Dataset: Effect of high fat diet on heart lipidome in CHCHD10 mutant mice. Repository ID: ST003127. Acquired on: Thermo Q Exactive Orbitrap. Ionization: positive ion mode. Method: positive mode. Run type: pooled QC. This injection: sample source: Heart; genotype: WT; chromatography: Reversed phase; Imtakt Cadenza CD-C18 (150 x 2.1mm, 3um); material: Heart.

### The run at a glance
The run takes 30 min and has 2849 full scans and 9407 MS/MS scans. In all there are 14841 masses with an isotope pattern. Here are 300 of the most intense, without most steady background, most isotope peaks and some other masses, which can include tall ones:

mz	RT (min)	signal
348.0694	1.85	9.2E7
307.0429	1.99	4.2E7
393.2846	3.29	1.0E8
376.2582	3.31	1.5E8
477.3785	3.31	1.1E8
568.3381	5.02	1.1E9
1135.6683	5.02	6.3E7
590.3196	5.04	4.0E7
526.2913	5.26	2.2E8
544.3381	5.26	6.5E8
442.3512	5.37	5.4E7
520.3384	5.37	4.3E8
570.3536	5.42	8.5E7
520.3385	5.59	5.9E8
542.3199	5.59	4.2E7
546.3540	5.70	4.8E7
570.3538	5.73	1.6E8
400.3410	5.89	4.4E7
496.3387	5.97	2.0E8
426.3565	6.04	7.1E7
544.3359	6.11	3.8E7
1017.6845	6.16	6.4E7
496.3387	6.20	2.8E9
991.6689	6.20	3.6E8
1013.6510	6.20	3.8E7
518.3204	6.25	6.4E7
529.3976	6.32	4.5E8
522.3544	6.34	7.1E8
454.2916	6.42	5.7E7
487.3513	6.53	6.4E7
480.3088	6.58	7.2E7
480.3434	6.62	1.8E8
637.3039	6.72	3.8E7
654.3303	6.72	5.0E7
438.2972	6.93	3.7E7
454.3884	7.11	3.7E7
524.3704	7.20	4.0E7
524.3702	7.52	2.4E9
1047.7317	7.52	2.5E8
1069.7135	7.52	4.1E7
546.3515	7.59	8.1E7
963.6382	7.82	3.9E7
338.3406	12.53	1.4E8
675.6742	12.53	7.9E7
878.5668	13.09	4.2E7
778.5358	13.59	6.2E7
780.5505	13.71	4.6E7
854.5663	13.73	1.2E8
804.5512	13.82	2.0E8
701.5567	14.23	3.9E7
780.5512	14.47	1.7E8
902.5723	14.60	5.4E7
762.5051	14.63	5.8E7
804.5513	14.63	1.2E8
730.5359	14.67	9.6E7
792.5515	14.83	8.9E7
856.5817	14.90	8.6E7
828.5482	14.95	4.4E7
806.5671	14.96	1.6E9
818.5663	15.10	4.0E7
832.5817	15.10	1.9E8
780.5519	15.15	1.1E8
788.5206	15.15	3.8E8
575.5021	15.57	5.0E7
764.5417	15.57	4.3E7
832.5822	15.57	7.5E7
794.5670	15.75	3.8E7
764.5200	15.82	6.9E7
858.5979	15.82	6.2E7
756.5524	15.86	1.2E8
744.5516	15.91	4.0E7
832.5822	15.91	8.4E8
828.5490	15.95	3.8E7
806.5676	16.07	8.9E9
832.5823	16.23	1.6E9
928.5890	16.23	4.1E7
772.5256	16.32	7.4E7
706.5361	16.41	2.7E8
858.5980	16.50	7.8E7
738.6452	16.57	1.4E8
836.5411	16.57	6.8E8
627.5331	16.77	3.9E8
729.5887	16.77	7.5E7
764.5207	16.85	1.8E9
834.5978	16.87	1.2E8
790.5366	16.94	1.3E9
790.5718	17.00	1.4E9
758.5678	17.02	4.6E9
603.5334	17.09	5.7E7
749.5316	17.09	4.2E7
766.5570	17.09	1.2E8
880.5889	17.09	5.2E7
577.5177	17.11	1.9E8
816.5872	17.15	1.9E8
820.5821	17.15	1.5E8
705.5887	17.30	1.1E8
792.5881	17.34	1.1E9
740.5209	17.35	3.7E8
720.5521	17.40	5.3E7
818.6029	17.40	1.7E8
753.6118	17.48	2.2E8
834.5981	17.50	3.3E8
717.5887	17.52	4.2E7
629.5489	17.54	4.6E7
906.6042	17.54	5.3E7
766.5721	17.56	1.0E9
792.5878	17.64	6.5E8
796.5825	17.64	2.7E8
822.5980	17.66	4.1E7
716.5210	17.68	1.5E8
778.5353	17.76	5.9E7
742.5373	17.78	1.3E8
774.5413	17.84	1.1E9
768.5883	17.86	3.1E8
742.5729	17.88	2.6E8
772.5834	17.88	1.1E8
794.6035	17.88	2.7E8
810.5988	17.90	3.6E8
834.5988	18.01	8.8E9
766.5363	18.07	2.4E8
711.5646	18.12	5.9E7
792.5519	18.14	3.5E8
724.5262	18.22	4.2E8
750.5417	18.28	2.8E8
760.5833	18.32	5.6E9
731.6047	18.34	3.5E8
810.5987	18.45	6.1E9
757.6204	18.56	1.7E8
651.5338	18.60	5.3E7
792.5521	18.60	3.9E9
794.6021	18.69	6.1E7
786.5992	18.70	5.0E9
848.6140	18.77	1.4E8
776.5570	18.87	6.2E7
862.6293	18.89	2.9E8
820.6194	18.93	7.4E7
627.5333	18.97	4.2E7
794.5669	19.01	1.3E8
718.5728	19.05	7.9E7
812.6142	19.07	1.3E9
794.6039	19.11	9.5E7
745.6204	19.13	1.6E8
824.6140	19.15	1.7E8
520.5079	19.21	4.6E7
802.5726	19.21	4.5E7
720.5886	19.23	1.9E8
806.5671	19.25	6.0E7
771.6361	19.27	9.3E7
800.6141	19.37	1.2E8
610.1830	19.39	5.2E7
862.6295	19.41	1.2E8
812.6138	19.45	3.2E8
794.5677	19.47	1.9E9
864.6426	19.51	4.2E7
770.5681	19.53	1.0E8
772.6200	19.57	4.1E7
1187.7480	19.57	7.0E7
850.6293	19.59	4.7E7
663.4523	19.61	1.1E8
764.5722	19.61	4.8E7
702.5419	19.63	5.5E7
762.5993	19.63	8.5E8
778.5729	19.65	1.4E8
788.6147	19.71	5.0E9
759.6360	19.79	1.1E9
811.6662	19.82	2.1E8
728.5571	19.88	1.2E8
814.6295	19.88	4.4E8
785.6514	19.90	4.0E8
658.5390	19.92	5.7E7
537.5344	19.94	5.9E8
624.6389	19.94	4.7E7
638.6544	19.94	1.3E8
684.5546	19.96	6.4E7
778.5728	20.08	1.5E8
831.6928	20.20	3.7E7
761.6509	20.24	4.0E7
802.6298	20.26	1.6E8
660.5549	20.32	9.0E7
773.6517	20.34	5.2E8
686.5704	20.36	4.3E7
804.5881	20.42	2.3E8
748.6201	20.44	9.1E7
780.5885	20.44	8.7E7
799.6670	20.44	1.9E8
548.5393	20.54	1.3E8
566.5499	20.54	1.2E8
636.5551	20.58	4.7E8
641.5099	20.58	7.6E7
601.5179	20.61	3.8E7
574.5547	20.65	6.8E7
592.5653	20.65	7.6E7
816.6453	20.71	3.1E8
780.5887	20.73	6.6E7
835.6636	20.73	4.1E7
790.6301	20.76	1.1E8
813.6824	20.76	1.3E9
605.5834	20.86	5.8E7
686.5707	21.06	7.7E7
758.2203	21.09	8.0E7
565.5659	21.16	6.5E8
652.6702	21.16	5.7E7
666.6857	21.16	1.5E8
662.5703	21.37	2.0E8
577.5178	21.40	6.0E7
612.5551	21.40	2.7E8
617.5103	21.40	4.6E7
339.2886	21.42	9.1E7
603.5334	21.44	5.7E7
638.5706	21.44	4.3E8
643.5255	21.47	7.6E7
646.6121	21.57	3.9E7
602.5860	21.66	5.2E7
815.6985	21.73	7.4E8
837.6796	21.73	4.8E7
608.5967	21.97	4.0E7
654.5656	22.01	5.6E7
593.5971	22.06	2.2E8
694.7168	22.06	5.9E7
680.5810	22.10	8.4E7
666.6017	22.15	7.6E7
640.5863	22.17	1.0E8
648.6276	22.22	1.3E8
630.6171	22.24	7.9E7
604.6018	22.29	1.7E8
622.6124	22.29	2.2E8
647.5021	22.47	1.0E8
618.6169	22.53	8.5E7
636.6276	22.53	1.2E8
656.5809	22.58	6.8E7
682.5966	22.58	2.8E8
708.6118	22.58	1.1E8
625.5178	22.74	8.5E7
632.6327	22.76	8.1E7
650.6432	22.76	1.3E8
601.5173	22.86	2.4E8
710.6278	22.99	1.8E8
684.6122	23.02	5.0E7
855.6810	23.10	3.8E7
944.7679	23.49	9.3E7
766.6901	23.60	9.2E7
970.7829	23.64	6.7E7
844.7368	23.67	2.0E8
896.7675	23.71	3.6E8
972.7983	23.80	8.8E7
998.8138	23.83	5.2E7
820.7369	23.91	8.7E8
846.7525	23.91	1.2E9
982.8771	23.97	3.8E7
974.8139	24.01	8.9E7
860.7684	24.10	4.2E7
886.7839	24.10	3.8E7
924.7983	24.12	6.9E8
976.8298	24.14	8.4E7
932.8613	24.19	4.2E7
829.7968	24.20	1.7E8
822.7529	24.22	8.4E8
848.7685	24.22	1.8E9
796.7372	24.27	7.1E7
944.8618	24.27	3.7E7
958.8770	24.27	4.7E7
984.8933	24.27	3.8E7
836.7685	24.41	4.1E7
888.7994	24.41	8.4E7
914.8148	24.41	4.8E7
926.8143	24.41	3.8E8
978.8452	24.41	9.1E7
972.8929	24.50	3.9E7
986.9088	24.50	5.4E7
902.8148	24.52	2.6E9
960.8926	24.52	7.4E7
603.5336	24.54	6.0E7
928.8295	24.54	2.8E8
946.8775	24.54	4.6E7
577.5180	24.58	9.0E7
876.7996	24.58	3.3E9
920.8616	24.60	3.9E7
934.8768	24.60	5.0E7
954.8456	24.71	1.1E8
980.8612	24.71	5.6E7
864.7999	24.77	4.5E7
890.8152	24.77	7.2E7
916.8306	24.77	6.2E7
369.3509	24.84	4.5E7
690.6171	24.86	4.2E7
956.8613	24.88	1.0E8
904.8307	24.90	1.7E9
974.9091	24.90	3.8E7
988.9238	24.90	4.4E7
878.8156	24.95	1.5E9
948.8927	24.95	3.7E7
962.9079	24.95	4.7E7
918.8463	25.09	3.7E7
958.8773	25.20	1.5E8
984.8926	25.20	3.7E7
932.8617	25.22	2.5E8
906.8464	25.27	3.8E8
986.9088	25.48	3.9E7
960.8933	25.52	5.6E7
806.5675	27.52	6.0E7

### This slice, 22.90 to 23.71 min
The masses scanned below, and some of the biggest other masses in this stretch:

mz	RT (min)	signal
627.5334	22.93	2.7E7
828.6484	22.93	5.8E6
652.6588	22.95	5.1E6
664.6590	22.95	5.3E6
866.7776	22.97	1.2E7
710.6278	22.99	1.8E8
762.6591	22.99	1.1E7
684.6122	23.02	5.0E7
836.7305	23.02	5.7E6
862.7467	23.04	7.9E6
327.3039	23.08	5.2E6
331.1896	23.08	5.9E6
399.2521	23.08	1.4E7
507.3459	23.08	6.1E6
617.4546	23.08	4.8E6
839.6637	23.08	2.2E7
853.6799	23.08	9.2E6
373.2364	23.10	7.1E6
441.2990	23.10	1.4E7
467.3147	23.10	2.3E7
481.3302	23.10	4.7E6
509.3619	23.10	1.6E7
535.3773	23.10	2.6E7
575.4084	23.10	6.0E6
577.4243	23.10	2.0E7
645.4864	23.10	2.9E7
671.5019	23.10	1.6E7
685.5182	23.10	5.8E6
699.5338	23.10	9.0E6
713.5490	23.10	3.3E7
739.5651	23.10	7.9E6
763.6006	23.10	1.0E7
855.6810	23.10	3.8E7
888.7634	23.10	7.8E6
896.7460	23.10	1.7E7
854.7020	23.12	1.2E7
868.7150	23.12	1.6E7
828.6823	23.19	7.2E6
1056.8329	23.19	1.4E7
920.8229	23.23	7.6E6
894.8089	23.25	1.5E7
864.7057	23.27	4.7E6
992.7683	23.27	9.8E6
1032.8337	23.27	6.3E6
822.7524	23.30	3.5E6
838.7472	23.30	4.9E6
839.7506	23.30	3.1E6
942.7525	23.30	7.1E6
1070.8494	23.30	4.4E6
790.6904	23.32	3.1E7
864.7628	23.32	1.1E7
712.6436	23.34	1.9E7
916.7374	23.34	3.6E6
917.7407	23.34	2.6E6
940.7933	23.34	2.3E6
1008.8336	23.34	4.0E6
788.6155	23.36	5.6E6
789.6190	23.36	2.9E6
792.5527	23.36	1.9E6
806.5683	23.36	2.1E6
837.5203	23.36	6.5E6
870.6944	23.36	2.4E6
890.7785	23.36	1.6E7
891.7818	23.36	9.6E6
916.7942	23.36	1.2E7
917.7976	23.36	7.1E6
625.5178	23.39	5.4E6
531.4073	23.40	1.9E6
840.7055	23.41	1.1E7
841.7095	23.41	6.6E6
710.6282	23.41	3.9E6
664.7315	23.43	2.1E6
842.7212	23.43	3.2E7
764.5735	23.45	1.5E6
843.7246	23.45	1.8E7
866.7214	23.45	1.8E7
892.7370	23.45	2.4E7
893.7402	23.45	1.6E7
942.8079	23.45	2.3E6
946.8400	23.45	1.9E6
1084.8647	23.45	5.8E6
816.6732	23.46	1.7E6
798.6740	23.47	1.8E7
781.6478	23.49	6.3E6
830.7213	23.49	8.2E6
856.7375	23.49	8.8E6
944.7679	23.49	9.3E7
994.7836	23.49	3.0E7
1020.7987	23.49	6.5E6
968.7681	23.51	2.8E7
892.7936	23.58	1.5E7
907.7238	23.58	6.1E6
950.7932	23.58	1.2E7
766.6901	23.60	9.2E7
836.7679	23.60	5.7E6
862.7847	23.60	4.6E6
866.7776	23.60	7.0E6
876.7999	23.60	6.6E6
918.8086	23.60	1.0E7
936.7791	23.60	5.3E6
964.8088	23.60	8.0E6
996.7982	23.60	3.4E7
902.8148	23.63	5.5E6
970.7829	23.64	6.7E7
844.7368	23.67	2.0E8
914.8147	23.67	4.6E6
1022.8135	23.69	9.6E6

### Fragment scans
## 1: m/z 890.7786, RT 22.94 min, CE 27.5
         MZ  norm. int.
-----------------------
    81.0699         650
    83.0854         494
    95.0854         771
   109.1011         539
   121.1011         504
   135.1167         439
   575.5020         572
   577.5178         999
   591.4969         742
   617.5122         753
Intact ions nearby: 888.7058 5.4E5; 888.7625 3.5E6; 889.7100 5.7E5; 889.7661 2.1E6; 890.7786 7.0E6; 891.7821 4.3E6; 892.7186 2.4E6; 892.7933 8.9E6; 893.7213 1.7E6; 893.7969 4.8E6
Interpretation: Tentative composition C55H104NO7+.
Assigned peaks:
- m/z 81.0699 C6H9+
- m/z 83.0854 C6H11+
- m/z 95.0854 C7H11+
- m/z 109.1011 C8H13+
- m/z 121.1011 C9H13+
- m/z 135.1167 C10H15+
- m/z 575.5020 C37H67O4+
- m/z 577.5178 C37H69O4+
- m/z 591.4969 C37H67O5+
- m/z 617.5122 C39H69O5+

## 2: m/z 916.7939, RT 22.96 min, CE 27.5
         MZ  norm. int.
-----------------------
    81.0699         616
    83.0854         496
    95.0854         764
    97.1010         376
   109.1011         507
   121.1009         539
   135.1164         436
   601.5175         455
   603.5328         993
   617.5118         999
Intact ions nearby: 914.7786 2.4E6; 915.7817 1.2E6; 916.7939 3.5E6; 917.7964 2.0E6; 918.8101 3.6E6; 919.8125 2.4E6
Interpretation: Tentative composition C57H106NO7+.
Assigned peaks:
- m/z 81.0699 C6H9+
- m/z 83.0854 C6H11+
- m/z 95.0854 C7H11+
- m/z 97.1010 C7H13+
- m/z 109.1011 C8H13+
- m/z 121.1009 C9H13+
- m/z 135.1164 C10H15+
- m/z 601.5175 C39H69O4+
- m/z 603.5328 C39H71O4+
- m/z 617.5118 C39H69O5+

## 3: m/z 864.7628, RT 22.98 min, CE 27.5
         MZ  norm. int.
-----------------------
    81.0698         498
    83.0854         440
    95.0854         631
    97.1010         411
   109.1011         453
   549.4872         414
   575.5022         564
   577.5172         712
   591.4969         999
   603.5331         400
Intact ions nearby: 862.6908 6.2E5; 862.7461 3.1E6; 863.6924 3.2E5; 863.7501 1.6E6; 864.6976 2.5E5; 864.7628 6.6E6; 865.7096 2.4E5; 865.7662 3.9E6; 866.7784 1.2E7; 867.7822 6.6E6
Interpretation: Tentative composition C53H102NO7+.
Assigned peaks:
- m/z 81.0698 C6H9+
- m/z 83.0854 C6H11+
- m/z 95.0854 C7H11+
- m/z 97.1010 C7H13+
- m/z 109.1011 C8H13+
- m/z 549.4872 C35H65O4+
- m/z 575.5022 C37H67O4+
- m/z 577.5172 C37H69O4+
- m/z 591.4969 C37H67O5+
- m/z 603.5331 C39H71O4+

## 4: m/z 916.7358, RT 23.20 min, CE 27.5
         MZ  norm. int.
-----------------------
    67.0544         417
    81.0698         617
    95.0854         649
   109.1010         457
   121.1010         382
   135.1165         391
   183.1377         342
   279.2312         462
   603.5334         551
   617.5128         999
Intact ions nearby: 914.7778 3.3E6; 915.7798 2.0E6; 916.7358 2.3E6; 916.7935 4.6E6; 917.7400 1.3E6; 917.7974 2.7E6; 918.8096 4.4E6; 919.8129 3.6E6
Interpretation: Tentative composition C59H98NO6+. The spectrum may be mixed.
Assigned peaks:
- m/z 67.0544 C5H7+
- m/z 81.0698 C6H9+
- m/z 95.0854 C7H11+
- m/z 109.1010 C8H13+
- m/z 121.1010 C9H13+
- m/z 135.1165 C10H15+
- m/z 183.1377 C11H19O2+
- m/z 279.2312 C18H31O2+
- m/z 603.5334 C39H71O4+
- m/z 617.5128 C39H69O5+

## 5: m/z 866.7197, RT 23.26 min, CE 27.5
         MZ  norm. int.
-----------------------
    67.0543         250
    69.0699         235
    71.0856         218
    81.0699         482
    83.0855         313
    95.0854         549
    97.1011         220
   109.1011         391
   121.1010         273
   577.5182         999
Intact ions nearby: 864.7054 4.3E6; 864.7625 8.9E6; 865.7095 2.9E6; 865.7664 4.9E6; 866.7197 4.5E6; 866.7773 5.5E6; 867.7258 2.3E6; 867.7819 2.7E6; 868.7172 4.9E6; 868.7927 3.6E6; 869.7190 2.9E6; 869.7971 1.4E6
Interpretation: Likely formula C55H92O6 ([M+NH4]+, ion C55H96NO6+). Confidence 0.89. Likely class: Glycerolipids. The spectrum may be mixed.
Assigned peaks:
- m/z 67.0543 C5H7+
- m/z 69.0699 C5H9+
- m/z 71.0856 C5H11+
- m/z 81.0699 C6H9+
- m/z 83.0855 C6H11+
- m/z 95.0854 C7H11+
- m/z 97.1011 C7H13+
- m/z 109.1011 C8H13+
- m/z 121.1010 C9H13+
- m/z 577.5182 C37H69O4+

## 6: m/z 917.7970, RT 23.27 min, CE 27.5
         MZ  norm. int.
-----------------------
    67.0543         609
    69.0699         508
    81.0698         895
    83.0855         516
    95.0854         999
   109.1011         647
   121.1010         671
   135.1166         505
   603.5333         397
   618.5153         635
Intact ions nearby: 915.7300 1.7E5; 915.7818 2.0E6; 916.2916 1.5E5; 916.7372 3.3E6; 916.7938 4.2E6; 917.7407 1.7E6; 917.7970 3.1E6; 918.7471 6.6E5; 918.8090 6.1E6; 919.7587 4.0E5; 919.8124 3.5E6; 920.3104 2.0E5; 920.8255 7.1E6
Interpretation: Tentative composition C57H106NO7+.

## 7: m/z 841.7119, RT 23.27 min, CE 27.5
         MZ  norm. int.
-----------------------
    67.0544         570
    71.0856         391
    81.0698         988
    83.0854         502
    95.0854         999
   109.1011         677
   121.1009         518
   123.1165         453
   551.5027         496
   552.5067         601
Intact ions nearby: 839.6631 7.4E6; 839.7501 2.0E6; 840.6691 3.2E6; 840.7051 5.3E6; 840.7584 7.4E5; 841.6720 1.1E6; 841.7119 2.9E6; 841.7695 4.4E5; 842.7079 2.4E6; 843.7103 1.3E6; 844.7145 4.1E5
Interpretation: Tentative composition C53H94NO6+.

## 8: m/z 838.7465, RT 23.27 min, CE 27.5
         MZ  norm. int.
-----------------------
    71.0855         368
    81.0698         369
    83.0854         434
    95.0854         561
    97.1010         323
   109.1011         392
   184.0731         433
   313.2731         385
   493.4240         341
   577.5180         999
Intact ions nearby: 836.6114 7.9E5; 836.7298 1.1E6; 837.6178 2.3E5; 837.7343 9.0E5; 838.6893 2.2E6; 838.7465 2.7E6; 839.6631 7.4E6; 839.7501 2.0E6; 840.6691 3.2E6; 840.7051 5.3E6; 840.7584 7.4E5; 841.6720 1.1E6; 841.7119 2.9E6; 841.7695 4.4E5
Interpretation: Low-mass fragments fit 109.1011 C8H13+, 97.1010 C7H13+, 95.0854 C7H11+, 83.0854 C6H11+, 81.0698 C6H9+, 71.0855 C5H11+. No formula scored well. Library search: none.

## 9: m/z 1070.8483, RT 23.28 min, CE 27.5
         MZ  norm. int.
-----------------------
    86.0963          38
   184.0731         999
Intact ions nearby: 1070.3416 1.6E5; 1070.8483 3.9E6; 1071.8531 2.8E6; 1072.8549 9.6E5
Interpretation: Tentative composition C65H117NO8P+.

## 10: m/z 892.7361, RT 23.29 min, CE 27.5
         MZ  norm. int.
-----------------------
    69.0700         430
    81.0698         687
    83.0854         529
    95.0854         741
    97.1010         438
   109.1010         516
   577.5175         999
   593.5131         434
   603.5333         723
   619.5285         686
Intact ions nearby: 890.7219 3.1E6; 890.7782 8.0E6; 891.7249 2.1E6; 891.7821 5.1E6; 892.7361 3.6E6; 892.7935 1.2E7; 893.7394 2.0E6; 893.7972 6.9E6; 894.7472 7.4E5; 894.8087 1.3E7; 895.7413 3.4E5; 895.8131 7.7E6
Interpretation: Tentative composition C57H98NO6+. The spectrum may be mixed.
Assigned peaks:
- m/z 69.0700 C5H9+
- m/z 81.0698 C6H9+
- m/z 83.0854 C6H11+
- m/z 95.0854 C7H11+
- m/z 97.1010 C7H13+
- m/z 109.1010 C8H13+
- m/z 577.5175 C37H69O4+
- m/z 593.5131 C37H69O5+
- m/z 603.5333 C39H71O4+
- m/z 619.5285 C39H71O5+

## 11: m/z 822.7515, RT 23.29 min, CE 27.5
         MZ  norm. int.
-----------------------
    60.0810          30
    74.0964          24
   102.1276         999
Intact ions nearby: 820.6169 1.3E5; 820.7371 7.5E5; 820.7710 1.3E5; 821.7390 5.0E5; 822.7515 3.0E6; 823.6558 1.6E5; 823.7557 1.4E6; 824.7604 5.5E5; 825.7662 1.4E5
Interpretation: Tentative composition C51H100NO6+. Confidence 0.84.

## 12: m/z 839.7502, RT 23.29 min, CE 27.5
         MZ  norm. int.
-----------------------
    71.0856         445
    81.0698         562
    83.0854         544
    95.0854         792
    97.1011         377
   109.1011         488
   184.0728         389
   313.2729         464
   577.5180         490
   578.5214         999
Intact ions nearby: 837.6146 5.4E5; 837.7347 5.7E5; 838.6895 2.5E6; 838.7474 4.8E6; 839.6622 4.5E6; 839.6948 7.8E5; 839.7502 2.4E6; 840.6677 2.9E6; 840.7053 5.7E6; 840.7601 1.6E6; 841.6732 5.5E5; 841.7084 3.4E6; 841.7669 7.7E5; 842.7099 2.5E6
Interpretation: Low-mass fragments fit 109.1011 C8H13+, 97.1011 C7H13+, 95.0854 C7H11+, 83.0854 C6H11+, 81.0698 C6H9+, 71.0856 C5H11+. No formula scored well. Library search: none. The spectrum may be mixed.

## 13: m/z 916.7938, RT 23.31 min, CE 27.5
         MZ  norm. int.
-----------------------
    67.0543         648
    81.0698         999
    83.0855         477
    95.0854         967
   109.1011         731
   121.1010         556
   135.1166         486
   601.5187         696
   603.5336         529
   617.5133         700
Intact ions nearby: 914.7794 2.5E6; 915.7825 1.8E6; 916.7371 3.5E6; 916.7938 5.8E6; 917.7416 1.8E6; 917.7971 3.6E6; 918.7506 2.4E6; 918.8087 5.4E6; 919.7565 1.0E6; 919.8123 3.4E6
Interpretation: Tentative composition C57H106NO7+. Confidence 0.81.
Assigned peaks:
- m/z 67.0543 C5H7+
- m/z 81.0698 C6H9+
- m/z 83.0855 C6H11+
- m/z 95.0854 C7H11+
- m/z 109.1011 C8H13+
- m/z 121.1010 C9H13+
- m/z 135.1166 C10H15+
- m/z 601.5187 C39H69O4+
- m/z 603.5336 C39H71O4+
- m/z 617.5133 C39H69O5+

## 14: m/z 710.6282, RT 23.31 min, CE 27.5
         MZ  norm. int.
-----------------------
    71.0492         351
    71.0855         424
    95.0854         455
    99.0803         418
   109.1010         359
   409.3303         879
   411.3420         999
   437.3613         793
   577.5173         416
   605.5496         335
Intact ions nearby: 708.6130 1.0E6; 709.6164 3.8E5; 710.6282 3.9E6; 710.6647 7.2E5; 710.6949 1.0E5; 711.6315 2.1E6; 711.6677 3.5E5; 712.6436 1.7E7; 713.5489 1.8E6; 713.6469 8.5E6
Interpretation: The ion is C43H84NO6+. Confidence 1.00. Likely class: Glycerolipids.
Assigned peaks:
- m/z 71.0492 C4H7O+
- m/z 71.0855 C5H11+
- m/z 95.0854 C7H11+
- m/z 99.0803 C6H11O+
- m/z 109.1010 C8H13+
- m/z 409.3303 C25H45O4+
- m/z 437.3613 C27H49O4+
- m/z 577.5173 C37H69O4+
- m/z 605.5496 C39H73O4+

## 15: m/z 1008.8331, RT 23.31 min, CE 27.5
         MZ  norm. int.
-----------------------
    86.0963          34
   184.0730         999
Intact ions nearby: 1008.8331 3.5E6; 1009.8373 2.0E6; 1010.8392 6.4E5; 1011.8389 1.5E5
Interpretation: Likely the lipid PC 52:3 (C60H114NO8P, [M+H]+). Confidence 0.72.

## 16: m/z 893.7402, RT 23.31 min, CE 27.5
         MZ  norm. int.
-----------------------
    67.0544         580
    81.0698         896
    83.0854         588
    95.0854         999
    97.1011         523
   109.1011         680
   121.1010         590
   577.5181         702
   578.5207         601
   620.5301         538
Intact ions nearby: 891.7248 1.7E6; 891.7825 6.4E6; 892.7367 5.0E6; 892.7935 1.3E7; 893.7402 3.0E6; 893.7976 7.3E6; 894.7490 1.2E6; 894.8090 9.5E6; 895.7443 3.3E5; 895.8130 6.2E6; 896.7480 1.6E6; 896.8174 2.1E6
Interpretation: Tentative composition C57H98NO6+. The spectrum may be mixed.

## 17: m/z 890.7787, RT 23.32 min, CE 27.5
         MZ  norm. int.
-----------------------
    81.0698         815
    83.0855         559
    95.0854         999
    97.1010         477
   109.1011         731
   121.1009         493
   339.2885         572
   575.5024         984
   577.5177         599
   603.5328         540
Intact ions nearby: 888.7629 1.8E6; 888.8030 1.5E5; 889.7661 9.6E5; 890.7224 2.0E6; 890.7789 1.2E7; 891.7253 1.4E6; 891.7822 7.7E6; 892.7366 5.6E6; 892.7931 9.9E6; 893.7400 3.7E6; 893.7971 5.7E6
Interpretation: The ion is C55H104NO7+. Confidence 0.94. Likely class: Glycerolipids.
Assigned peaks:
- m/z 81.0698 C6H9+
- m/z 83.0855 C6H11+
- m/z 95.0854 C7H11+
- m/z 97.1010 C7H13+
- m/z 109.1011 C8H13+
- m/z 121.1009 C9H13+
- m/z 339.2885 C21H39O3+
- m/z 575.5024 C37H67O4+
- m/z 577.5177 C37H69O4+
- m/z 603.5328 C39H71O4+

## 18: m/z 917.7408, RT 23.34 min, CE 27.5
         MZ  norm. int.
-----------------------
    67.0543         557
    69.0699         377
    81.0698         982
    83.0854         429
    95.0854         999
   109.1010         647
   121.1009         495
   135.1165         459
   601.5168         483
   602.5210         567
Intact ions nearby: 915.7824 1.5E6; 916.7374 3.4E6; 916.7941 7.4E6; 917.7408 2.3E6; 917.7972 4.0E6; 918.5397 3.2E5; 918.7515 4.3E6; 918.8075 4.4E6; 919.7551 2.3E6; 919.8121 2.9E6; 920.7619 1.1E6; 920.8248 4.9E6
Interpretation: Low-mass fragments fit 135.1165 C10H15+, 121.1009 C9H13+, 109.1010 C8H13+, 95.0854 C7H11+, 83.0854 C6H11+, 81.0698 C6H9+, 69.0699 C5H9+, 67.0543 C5H7+. No formula scored well. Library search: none. The spectrum may be mixed.

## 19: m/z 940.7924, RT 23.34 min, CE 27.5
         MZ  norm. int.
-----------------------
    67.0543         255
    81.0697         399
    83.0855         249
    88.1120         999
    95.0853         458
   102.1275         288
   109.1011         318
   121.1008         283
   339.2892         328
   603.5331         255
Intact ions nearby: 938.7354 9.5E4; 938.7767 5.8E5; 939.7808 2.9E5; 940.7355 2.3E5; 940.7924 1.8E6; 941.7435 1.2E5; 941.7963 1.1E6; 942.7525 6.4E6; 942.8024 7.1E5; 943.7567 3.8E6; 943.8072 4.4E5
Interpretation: Low-mass fragments fit 121.1008 C9H13+, 109.1011 C8H13+, 102.1275 C6H16N+, 95.0853 C7H11+, 88.1120 C5H14N+, 83.0855 C6H11+, 81.0697 C6H9+, 67.0543 C5H7+. No formula scored well. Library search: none.

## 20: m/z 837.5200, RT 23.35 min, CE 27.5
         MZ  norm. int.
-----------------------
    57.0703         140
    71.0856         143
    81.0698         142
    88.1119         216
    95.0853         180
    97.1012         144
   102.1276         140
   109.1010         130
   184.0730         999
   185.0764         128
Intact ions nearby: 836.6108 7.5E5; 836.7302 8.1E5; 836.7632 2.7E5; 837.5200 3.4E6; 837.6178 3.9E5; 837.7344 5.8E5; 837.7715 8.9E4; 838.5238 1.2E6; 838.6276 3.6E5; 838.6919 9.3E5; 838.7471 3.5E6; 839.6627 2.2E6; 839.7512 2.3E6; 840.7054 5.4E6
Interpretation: Low-mass fragments fit 109.1010 C8H13+, 102.1276 C6H16N+, 97.1012 C7H13+, 95.0853 C7H11+, 88.1119 C5H14N+, 81.0698 C6H9+, 71.0856 C5H11+, 57.0703 C4H9+. No formula scored well. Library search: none.

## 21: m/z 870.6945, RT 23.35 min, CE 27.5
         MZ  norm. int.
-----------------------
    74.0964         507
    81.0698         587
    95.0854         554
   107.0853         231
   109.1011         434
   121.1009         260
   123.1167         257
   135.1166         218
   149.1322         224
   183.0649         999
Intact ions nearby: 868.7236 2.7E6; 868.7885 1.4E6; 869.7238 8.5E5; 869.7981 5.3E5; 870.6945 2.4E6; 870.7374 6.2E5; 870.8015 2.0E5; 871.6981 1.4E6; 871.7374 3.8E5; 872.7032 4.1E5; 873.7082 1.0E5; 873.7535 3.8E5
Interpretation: Low-mass fragments fit 149.1322 C11H17+, 135.1166 C10H15+, 123.1167 C9H15+, 121.1009 C9H13+, 109.1011 C8H13+, 107.0853 C8H11+, 95.0854 C7H11+, 81.0698 C6H9+, 74.0964 C4H12N+. No formula scored well. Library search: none. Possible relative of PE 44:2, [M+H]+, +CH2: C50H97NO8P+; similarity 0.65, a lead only.

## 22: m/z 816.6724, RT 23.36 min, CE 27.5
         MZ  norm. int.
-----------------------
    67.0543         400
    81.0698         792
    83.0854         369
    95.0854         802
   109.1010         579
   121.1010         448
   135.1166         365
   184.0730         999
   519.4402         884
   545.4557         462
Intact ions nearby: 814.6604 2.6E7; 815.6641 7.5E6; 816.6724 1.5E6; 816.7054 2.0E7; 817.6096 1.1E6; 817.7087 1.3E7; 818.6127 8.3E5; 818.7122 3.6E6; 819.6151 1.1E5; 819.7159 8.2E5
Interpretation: Low-mass fragments fit 135.1166 C10H15+, 121.1010 C9H13+, 109.1010 C8H13+, 95.0854 C7H11+, 83.0854 C6H11+, 81.0698 C6H9+, 67.0543 C5H7+. No formula scored well. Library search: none. The spectrum may be mixed.

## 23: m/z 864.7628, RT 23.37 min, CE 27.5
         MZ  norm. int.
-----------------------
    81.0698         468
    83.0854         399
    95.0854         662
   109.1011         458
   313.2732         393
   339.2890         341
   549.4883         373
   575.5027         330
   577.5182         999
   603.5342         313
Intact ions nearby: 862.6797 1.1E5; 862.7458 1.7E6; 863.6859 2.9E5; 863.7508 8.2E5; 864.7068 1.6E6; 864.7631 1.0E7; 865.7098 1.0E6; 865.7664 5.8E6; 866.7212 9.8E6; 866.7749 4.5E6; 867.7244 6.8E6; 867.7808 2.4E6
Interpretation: Likely formula C53H98O7 ([M+NH4]+, ion C53H102NO7+). Confidence 0.89. Likely class: Glycerolipids.
Assigned peaks:
- m/z 81.0698 C6H9+
- m/z 83.0854 C6H11+
- m/z 95.0854 C7H11+
- m/z 109.1011 C8H13+
- m/z 313.2732 C19H37O3+
- m/z 339.2890 C21H39O3+
- m/z 549.4883 C35H65O4+
- m/z 575.5027 C37H67O4+
- m/z 577.5182 C37H69O4+
- m/z 603.5342 C39H71O4+

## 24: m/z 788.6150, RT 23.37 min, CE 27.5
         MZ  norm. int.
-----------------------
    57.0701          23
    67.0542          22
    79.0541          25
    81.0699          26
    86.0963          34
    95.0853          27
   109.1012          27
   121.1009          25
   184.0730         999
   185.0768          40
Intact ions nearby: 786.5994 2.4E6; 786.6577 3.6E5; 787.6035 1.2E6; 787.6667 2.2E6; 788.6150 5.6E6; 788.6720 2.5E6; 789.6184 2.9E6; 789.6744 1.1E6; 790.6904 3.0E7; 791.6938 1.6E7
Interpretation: Fragments are those of a phosphatidylcholine. Mass fits PC 36:1, C44H86NO8P, as [M+H]+. Only the total of carbons and double bonds is known.

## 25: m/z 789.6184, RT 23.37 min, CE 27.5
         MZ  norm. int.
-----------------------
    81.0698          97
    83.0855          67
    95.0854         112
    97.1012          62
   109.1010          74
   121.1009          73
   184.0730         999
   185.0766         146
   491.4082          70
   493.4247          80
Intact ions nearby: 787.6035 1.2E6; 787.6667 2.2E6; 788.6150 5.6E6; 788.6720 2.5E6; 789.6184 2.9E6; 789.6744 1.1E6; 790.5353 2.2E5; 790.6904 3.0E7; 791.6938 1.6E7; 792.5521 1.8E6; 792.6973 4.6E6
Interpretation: Lipid PC 36:1 (C44H86NO8P, [M+H]+); chains and positions are not fixed. What was isolated is the M+1 isotope of that ion. Confidence 0.90.

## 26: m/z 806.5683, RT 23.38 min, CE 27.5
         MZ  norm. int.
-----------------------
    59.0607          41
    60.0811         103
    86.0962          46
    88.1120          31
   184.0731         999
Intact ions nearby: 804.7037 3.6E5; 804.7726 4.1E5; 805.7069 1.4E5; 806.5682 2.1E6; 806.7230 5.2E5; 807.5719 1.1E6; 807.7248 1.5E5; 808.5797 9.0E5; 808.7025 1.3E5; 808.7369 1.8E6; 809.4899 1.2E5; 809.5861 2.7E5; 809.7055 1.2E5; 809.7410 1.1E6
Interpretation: [M+H]+ of PC 38:6, C46H80NO8P (rule-based lipid annotation).
Assigned peaks:
- m/z 60.0811 C3H10N+
- m/z 86.0962 C5H12N+

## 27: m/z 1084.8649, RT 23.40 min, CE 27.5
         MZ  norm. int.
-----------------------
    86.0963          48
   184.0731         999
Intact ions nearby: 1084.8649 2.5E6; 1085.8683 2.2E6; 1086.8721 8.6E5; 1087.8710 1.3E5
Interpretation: Likely formula C66H118NO8P ([M+H]+, ion C66H119NO8P+). Confidence 0.73. Likely class: Glycerophospholipids.
Assigned peaks:
- m/z 86.0963 C5H12N+

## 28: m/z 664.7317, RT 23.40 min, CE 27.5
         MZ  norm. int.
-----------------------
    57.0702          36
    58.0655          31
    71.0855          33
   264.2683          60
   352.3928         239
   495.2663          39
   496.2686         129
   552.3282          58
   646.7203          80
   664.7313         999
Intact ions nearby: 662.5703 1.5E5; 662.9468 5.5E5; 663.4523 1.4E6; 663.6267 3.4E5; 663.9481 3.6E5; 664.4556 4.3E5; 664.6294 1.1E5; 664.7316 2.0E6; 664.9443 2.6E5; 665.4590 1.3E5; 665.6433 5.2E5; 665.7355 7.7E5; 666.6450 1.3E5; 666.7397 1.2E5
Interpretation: Precursor loses H2O to 646.7203. Low-mass fragments fit 71.0855 C5H11+, 58.0655 C3H8N+, 57.0702 C4H9+. No formula scored well. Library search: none.

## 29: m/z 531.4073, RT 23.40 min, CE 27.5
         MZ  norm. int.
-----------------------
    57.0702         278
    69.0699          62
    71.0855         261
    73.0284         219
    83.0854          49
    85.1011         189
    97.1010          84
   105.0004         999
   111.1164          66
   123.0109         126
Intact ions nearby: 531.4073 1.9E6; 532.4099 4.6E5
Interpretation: Likely CCCCCCCCCCCCOC(=O)CCSCCC(=O)OCCCCCCC(O)CCCCC or a close isomer (C30H58O5S, [M+H]+). Confidence 0.86. Likely class: Carboxylic acids and derivatives.
Assigned peaks:
- m/z 57.0702 C4H9+
- m/z 69.0699 C5H9+
- m/z 71.0855 C5H11+
- m/z 73.0284 C3H5O2+
- m/z 83.0854 C6H11+
- m/z 85.1011 C6H13+
- m/z 97.1010 C7H13+
- m/z 105.0004 C3H5O2S+
- m/z 111.1164 C8H15+
- m/z 123.0109 C3H7O3S+

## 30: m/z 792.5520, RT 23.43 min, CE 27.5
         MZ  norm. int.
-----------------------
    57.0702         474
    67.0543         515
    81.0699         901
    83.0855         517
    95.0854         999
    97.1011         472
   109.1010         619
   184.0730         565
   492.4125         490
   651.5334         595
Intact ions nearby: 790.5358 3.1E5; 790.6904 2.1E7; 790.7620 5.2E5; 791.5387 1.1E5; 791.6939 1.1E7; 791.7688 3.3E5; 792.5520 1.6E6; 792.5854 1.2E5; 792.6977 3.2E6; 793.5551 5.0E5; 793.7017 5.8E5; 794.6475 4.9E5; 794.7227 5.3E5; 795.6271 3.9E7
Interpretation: Tentative composition C45H79NO8P+. Confidence 0.57. The spectrum may be mixed.
Assigned peaks:
- m/z 57.0702 C4H9+
- m/z 67.0543 C5H7+
- m/z 81.0699 C6H9+
- m/z 83.0855 C6H11+
- m/z 95.0854 C7H11+
- m/z 97.1011 C7H13+
- m/z 109.1010 C8H13+
- m/z 651.5334 C43H71O4+

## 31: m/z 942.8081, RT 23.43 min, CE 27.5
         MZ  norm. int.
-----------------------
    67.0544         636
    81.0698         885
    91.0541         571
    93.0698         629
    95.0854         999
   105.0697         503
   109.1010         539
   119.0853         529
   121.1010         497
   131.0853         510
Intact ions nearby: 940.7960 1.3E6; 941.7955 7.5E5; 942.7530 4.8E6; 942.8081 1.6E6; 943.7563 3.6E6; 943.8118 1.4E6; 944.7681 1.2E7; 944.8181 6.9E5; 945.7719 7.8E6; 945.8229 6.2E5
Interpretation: Tentative composition C57H109NNaO7+. Another ion of the same compound would help confirm this. Confidence 0.84. The spectrum may be mixed.
Assigned peaks:
- m/z 67.0544 C5H7+
- m/z 81.0698 C6H9+
- m/z 91.0541 C7H7+
- m/z 93.0698 C7H9+
- m/z 95.0854 C7H11+
- m/z 105.0697 C8H9+
- m/z 109.1010 C8H13+
- m/z 119.0853 C9H11+
- m/z 121.1010 C9H13+
- m/z 131.0853 C10H11+

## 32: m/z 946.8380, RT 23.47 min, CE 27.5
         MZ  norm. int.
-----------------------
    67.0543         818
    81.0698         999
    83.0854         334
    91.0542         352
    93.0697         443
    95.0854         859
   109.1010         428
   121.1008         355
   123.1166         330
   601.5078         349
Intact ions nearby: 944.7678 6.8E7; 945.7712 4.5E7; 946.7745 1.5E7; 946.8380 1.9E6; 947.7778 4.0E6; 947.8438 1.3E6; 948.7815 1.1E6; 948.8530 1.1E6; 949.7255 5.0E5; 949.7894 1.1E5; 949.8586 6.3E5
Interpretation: Low-mass fragments fit 123.1166 C9H15+, 121.1008 C9H13+, 109.1010 C8H13+, 95.0854 C7H11+, 93.0697 C7H9+, 91.0542 C7H7+, 83.0854 C6H11+, 81.0698 C6H9+, 67.0543 C5H7+. No formula scored well. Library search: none. The spectrum may be mixed.

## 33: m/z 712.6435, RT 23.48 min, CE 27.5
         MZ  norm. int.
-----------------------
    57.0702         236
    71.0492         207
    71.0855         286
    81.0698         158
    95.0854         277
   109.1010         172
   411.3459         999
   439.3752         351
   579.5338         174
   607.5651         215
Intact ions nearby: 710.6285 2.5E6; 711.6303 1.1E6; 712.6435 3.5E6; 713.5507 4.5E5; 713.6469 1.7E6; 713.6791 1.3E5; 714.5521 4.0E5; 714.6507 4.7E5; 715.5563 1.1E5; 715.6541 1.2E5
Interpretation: Lipid: TG 40:0 (C43H82O6, [M+NH4]+).
Assigned peaks:
- m/z 57.0702 C4H9+
- m/z 71.0492 C4H7O+
- m/z 71.0855 C5H11+
- m/z 81.0698 C6H9+
- m/z 95.0854 C7H11+
- m/z 109.1010 C8H13+
- m/z 411.3459 C25H47O4+
- m/z 579.5338 C37H71O4+
- m/z 607.5651 C39H75O4+

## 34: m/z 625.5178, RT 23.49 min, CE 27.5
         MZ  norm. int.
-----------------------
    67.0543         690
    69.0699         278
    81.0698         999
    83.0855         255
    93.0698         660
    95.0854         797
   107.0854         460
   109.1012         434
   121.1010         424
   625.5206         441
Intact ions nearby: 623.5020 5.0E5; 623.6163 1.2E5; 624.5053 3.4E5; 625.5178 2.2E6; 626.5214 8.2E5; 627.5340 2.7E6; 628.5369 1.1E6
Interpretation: Likely formula C41H70O5 ([M+H-H2O]+, ion C41H69O4+). Confidence 0.86. Likely class: Glycerolipids.
Assigned peaks:
- m/z 67.0543 C5H7+
- m/z 69.0699 C5H9+
- m/z 81.0698 C6H9+
- m/z 83.0855 C6H11+
- m/z 93.0698 C7H9+
- m/z 95.0854 C7H11+
- m/z 107.0854 C8H11+
- m/z 109.1012 C8H13+
- m/z 121.1010 C9H13+
- m/z 625.5206 C41H69O4+ precursor

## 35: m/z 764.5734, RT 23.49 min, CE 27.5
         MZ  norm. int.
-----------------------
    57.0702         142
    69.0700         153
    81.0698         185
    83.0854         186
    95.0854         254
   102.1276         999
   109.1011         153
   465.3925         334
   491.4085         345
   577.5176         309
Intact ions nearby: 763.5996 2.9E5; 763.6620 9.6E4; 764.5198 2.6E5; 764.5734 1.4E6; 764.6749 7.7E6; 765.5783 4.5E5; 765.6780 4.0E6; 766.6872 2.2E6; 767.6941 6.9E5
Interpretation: Low-mass fragments fit 109.1011 C8H13+, 102.1276 C6H16N+, 95.0854 C7H11+, 83.0854 C6H11+, 81.0698 C6H9+, 69.0700 C5H9+, 57.0702 C4H9+. No formula scored well. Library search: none. The spectrum may be mixed.

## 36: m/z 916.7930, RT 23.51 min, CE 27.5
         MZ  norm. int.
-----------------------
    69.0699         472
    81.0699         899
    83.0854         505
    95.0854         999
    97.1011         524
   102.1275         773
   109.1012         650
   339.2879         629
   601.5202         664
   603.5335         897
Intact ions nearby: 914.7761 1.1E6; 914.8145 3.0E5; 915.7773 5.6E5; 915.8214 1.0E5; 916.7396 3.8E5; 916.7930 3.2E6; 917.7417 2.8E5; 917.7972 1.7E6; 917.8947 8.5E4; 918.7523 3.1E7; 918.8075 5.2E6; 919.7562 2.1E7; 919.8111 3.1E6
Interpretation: Tentative composition C57H106NO7+. Confidence 0.81.
Assigned peaks:
- m/z 69.0699 C5H9+
- m/z 81.0699 C6H9+
- m/z 83.0854 C6H11+
- m/z 95.0854 C7H11+
- m/z 97.1011 C7H13+
- m/z 109.1012 C8H13+
- m/z 339.2879 C21H39O3+
- m/z 601.5202 C39H69O4+
- m/z 603.5335 C39H71O4+

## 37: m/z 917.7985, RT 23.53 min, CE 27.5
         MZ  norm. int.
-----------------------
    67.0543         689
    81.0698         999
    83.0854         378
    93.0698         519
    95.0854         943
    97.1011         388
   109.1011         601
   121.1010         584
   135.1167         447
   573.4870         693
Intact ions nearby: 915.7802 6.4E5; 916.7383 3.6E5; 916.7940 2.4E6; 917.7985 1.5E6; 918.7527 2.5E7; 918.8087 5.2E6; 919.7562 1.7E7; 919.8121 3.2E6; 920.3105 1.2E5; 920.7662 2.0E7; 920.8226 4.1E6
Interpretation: Tentative composition C57H106NO7+. What was isolated is the M+1 isotope of that ion. Confidence 0.79.

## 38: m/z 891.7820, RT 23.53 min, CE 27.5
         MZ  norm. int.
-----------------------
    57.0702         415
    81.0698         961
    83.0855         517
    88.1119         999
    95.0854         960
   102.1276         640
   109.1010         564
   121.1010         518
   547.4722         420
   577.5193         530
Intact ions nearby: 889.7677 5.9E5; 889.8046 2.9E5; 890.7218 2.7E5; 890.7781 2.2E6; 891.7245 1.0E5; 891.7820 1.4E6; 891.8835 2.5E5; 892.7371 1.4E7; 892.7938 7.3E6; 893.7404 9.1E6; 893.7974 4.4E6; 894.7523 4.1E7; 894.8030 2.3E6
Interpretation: The ion is C55H104NO7+. Confidence 0.94. Likely class: Glycerolipids. What was isolated is the M+1 isotope of that ion.

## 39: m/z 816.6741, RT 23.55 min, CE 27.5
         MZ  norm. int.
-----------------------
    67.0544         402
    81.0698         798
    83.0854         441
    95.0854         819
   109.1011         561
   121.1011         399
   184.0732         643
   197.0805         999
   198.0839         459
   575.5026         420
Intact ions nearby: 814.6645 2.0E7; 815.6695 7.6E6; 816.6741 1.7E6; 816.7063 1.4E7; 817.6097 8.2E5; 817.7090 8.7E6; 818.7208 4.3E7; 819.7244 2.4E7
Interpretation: Low-mass fragments fit 121.1011 C9H13+, 109.1011 C8H13+, 95.0854 C7H11+, 83.0854 C6H11+, 81.0698 C6H9+, 67.0544 C5H7+. No formula scored well. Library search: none. The spectrum may be mixed.

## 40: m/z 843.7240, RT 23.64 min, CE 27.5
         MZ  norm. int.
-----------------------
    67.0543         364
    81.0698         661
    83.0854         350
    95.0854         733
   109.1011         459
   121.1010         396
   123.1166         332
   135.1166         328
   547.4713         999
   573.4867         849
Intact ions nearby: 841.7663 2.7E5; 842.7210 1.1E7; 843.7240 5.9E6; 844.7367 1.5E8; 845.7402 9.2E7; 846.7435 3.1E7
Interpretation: Tentative composition C53H96NO6+.

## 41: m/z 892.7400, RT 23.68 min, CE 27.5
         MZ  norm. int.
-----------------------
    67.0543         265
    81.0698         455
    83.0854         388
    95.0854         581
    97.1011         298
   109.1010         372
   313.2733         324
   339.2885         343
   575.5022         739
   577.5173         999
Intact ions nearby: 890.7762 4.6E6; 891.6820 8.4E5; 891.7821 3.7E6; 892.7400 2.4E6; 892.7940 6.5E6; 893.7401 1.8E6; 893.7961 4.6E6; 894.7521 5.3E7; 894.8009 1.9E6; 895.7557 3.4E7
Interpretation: Tentative composition C57H98NO6+. The spectrum may be mixed.
Assigned peaks:
- m/z 67.0543 C5H7+
- m/z 81.0698 C6H9+
- m/z 83.0854 C6H11+
- m/z 95.0854 C7H11+
- m/z 97.1011 C7H13+
- m/z 109.1010 C8H13+
- m/z 313.2733 C19H37O3+
- m/z 339.2885 C21H39O3+
- m/z 575.5022 C37H67O4+
- m/z 577.5173 C37H69O4+

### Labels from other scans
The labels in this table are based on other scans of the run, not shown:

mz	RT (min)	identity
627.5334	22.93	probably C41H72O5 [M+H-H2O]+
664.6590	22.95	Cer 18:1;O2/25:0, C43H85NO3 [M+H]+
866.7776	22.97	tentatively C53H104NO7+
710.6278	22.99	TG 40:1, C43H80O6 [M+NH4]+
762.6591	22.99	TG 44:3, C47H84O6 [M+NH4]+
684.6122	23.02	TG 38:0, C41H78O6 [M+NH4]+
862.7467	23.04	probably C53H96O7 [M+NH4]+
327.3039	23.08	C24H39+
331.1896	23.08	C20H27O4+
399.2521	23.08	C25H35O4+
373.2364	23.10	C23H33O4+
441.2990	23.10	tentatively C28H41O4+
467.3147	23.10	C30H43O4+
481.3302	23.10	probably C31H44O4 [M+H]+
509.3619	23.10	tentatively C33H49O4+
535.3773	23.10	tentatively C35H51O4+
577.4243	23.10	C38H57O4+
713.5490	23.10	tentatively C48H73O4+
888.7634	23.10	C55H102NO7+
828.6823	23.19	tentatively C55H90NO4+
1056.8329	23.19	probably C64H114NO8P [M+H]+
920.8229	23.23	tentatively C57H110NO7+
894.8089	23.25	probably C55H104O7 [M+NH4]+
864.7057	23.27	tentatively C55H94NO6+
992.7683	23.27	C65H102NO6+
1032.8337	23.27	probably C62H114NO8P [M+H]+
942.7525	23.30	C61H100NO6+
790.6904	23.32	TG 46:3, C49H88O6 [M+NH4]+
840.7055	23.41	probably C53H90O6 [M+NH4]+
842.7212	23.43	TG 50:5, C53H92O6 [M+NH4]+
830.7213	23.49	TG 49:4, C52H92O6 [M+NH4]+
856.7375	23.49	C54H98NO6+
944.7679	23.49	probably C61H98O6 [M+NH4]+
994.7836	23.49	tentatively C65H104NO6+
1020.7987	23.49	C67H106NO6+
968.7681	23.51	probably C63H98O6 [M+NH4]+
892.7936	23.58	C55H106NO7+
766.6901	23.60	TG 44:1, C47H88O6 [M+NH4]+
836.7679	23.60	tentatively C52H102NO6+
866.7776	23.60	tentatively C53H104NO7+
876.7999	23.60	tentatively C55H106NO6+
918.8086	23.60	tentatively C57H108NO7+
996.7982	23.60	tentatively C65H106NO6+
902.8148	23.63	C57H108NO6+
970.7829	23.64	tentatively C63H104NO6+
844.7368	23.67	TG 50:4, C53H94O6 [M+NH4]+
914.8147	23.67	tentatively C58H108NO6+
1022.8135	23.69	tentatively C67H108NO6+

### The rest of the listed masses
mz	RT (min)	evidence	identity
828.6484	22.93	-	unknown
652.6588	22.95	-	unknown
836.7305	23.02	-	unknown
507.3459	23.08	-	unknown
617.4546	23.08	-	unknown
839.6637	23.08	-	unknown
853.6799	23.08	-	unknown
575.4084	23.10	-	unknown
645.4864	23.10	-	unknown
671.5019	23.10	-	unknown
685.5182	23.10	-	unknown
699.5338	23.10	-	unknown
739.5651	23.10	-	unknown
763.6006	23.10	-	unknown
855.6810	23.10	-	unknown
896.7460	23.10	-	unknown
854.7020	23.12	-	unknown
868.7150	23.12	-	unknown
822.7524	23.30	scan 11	tentatively C51H100NO6+
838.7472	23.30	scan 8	unknown
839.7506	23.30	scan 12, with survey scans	probably an isotope peak of 838.7472
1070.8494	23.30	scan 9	tentatively C65H117NO8P+
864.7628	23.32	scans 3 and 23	probably C53H98O7 [M+NH4]+
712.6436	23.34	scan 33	TG 40:0, C43H82O6 [M+NH4]+
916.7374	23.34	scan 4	tentatively C59H98NO6+ (the spectrum may be mixed)
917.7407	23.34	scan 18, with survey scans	probably an isotope peak of 916.7374
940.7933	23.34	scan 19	unknown
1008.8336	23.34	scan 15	likely PC 52:3, C60H114NO8P [M+H]+
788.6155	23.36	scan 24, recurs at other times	PC 36:1, C44H86NO8P [M+H]+ (perhaps background, or a peak's tail)
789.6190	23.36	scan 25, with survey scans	probably an isotope peak of 788.6155
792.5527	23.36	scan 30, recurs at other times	tentatively C45H79NO8P+ (the spectrum may be mixed) (perhaps background, or a peak's tail)
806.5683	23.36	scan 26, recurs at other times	PC 38:6, C46H80NO8P [M+H]+ (perhaps background, or a peak's tail)
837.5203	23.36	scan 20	unknown
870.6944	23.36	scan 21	unknown
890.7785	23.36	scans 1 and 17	tentatively C55H104NO7+
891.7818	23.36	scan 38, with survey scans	probably an isotope peak of 890.7785
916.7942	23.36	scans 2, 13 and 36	tentatively C57H106NO7+
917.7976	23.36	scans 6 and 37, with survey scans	probably an isotope peak of 916.7942
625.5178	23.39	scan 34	probably C41H70O5 [M+H-H2O]+
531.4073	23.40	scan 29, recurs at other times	likely CCCCCCCCCCCCOC(=O)CCSCCC(=O)OCCCCCCC(O)CCCCC or an isomer, C30H58O5S [M+H]+, usually a lab contaminant (perhaps background, or a peak's tail)
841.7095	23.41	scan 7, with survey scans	probably an isotope peak of 840.7055
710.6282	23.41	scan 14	C43H84NO6+
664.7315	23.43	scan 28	unknown
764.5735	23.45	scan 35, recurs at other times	unknown (perhaps background, or a peak's tail)
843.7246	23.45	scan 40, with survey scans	probably an isotope peak of 842.7212
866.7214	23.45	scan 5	probably C55H92O6 [M+NH4]+ (the spectrum may be mixed)
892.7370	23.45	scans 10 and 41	tentatively C57H98NO6+ (the spectrum may be mixed)
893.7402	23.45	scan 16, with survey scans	probably an isotope peak of 892.7370
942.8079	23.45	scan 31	tentatively C57H109NNaO7+ (the spectrum may be mixed)
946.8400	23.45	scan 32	unknown
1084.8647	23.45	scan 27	probably C66H118NO8P [M+H]+
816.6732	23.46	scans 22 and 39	unknown
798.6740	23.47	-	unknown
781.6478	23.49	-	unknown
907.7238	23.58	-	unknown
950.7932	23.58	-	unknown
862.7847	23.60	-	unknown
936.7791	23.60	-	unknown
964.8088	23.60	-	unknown